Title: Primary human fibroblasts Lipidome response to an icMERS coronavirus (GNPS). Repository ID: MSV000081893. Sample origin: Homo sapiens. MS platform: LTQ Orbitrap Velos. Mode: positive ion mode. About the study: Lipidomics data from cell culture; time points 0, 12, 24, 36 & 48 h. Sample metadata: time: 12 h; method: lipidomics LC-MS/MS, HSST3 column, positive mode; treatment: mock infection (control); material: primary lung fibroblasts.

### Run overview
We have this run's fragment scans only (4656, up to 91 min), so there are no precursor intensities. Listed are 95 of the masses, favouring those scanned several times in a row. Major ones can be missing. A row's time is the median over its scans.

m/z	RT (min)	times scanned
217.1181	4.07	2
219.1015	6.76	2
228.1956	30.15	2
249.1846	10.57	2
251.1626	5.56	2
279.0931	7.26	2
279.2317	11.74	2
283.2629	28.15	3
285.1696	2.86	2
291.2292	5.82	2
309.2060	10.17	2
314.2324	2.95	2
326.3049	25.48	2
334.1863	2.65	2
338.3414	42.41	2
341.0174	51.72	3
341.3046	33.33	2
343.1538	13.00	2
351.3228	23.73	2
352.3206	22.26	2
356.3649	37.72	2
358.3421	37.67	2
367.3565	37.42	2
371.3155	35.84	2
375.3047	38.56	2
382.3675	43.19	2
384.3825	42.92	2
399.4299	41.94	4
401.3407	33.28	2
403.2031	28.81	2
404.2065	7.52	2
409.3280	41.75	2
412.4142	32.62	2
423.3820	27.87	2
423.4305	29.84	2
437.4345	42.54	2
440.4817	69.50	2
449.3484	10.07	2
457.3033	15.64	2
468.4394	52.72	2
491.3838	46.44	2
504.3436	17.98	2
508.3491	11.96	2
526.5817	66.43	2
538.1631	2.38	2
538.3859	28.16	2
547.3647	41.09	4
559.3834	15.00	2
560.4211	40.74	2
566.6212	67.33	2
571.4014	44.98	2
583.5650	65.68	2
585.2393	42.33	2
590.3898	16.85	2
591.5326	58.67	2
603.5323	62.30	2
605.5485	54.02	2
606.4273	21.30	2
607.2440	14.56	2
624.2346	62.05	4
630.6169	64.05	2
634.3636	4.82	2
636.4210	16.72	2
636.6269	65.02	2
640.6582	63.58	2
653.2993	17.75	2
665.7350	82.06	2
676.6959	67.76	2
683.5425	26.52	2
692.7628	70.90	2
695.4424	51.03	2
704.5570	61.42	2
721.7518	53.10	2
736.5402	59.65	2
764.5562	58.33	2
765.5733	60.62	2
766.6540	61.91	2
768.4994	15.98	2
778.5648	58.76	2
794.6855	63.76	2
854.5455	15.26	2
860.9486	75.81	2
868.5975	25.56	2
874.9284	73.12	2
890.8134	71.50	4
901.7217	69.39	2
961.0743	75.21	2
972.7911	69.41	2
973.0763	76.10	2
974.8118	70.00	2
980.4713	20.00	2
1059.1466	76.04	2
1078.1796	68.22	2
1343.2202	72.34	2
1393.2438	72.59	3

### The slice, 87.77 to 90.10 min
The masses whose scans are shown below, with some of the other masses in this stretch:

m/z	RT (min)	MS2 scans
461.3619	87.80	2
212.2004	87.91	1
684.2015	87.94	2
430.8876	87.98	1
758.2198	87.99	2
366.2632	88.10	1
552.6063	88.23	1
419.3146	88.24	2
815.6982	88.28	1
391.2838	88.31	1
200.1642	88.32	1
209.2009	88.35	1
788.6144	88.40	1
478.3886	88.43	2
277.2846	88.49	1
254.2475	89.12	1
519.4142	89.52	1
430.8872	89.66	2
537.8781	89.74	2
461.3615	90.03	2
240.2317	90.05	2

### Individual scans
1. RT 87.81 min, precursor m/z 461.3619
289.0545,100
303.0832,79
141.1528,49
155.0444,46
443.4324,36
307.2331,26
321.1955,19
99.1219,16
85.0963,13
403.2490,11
Ion formula probably C29H49O4+. This scan alone may not settle the call. Some main peaks are unassigned, so the spectrum may be mixed.

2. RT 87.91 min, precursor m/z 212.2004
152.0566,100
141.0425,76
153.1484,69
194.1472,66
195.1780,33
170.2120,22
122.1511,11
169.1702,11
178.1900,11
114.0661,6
Ion formula probably C13H26NO+. Some main peaks are unassigned, so the spectrum may be mixed.

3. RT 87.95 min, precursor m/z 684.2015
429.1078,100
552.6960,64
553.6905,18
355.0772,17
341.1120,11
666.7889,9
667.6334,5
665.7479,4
Reads as siloxane background ion. This scan alone may not settle the call.

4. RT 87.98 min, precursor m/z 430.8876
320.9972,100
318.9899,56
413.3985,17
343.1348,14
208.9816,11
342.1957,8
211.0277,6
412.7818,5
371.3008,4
Reads as inorganic or metal-containing ion. This scan alone may not settle the call.

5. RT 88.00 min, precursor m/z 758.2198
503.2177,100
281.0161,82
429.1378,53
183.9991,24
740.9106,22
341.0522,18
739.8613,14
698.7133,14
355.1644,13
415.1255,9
Reads as siloxane background ion. This scan alone may not settle the call.

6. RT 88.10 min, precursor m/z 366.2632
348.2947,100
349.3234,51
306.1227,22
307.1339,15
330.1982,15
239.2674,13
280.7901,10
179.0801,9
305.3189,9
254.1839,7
Ion formula probably C21H36NO4+. This scan alone may not settle the call. Some main peaks are unassigned, so the spectrum may be mixed.

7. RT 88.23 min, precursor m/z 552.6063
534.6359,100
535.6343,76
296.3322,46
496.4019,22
Ion formula probably C37H78NO+.

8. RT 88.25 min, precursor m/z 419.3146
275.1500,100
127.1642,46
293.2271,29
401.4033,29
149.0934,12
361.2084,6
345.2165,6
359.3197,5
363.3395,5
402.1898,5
Ion formula probably C26H43O4+. This scan alone may not settle the call. Some main peaks are unassigned, so the spectrum may be mixed.

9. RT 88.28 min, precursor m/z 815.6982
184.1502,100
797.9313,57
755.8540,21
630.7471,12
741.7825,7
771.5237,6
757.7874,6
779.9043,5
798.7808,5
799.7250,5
Ion formula probably C47H96N2O6P+. This scan alone may not settle the call. Some main peaks are unassigned, so the spectrum may be mixed.

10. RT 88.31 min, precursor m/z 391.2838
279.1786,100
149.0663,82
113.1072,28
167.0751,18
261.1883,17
Ion formula probably C24H39O4+. This scan alone may not settle the call. Some main peaks are unassigned, so the spectrum may be mixed.

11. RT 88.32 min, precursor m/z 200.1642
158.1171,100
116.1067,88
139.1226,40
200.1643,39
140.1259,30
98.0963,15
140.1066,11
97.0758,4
Ion C11H22NO2+, likely [M+H]+ of C11H21NO2; structure open.
Fragment ions:
98.0963 C6H12N+
116.1067 C6H14NO+
140.1066 C8H14NO+
158.1171 C8H16NO2+
200.1643 C11H22NO2+ precursor

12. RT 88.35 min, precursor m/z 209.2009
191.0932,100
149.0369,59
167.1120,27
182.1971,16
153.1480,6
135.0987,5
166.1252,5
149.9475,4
The ion is C13H25N2+. This scan alone may not settle the call. Some main peaks are unassigned, so the spectrum may be mixed.

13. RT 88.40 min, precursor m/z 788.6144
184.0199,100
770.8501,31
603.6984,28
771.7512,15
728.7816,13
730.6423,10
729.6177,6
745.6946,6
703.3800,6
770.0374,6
Ion formula probably C44H87NO8P+.

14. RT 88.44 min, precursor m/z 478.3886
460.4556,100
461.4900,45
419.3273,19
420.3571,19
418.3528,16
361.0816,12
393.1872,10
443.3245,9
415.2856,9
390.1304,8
Ion formula probably C29H52NO4+.

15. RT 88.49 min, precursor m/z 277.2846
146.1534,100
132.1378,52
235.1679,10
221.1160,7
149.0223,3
By mass alone: 146.1534 C8H20NO+, 132.1378 C7H18NO+.

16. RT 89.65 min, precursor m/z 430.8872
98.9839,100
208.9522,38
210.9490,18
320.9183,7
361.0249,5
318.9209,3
Reads as inorganic or metal-containing ion.

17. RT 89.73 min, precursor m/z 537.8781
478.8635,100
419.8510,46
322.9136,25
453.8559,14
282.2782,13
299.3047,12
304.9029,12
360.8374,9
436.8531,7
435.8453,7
Reads as inorganic or metal-containing ion.

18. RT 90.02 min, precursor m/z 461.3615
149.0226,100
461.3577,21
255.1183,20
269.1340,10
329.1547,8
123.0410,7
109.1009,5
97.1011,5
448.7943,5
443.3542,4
Ion C29H49O4+, likely [M+H]+ of C29H48O4; structure open. Likely class: Benzene and substituted derivatives. This scan alone may not settle the call.
Fragment ions:
97.1011 C7H13+
109.1009 C8H13+
149.0226 C8H5O3+
443.3542 C29H47O3+
461.3577 C29H49O4+ precursor
Candidates for C29H48O4 [M+H]+, with the chance of each:
1-O-decyl 2-O-undecyl benzene-1,2-dicarboxylate, CCCCCCCCCCCOC(=O)c1ccccc1C(=O)OCCCCCCCCCC (11%)
2-henicosoxycarbonylbenzoic acid, CCCCCCCCCCCCCCCCCCCCCOC(=O)c1ccccc1C(=O)O (10%)
other (79%)

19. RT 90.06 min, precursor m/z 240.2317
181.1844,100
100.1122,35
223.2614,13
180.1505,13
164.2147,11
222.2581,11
Ion formula probably C15H30NO+. This scan alone may not settle the call. Some main peaks are unassigned, so the spectrum may be mixed.

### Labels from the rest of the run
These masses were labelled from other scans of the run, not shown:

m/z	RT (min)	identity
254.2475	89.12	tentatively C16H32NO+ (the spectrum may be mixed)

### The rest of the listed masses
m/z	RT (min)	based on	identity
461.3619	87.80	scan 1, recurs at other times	tentatively C29H49O4+ (the spectrum may be mixed) (perhaps background, or a peak's tail)
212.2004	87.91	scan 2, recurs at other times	tentatively C13H26NO+ (the spectrum may be mixed) (perhaps background, or a peak's tail)
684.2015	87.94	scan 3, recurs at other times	probably a siloxane background ion (perhaps background, or a peak's tail)
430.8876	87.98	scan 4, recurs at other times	probably an inorganic or metal-containing ion (perhaps background, or a peak's tail)
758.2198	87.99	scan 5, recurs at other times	probably a siloxane background ion (perhaps background, or a peak's tail)
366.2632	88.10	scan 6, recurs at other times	tentatively C21H36NO4+ (the spectrum may be mixed) (perhaps background, or a peak's tail)
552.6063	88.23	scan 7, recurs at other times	tentatively C37H78NO+ (perhaps background, or a peak's tail)
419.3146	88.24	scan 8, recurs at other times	tentatively C26H43O4+ (the spectrum may be mixed) (perhaps background, or a peak's tail)
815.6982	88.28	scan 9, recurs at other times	tentatively C47H96N2O6P+ (the spectrum may be mixed) (perhaps background, or a peak's tail)
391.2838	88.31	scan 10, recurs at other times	tentatively C24H39O4+ (the spectrum may be mixed) (perhaps background, or a peak's tail)
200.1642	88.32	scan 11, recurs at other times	probably C11H21NO2 [M+H]+ (perhaps background, or a peak's tail)
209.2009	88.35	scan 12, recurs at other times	probably C13H25N2+ (the spectrum may be mixed) (perhaps background, or a peak's tail)
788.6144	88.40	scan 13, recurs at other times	tentatively C44H87NO8P+ (perhaps background, or a peak's tail)
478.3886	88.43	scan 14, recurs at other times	tentatively C29H52NO4+ (perhaps background, or a peak's tail)
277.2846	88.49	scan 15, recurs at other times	unknown (perhaps background, or a peak's tail)
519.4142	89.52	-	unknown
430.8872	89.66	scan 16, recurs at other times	probably an inorganic or metal-containing ion (perhaps background, or a peak's tail)
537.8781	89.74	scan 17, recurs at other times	probably an inorganic or metal-containing ion (perhaps background, or a peak's tail)
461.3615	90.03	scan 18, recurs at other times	probably C29H48O4 [M+H]+ (perhaps background, or a peak's tail)
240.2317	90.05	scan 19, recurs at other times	tentatively C15H30NO+ (the spectrum may be mixed) (perhaps background, or a peak's tail)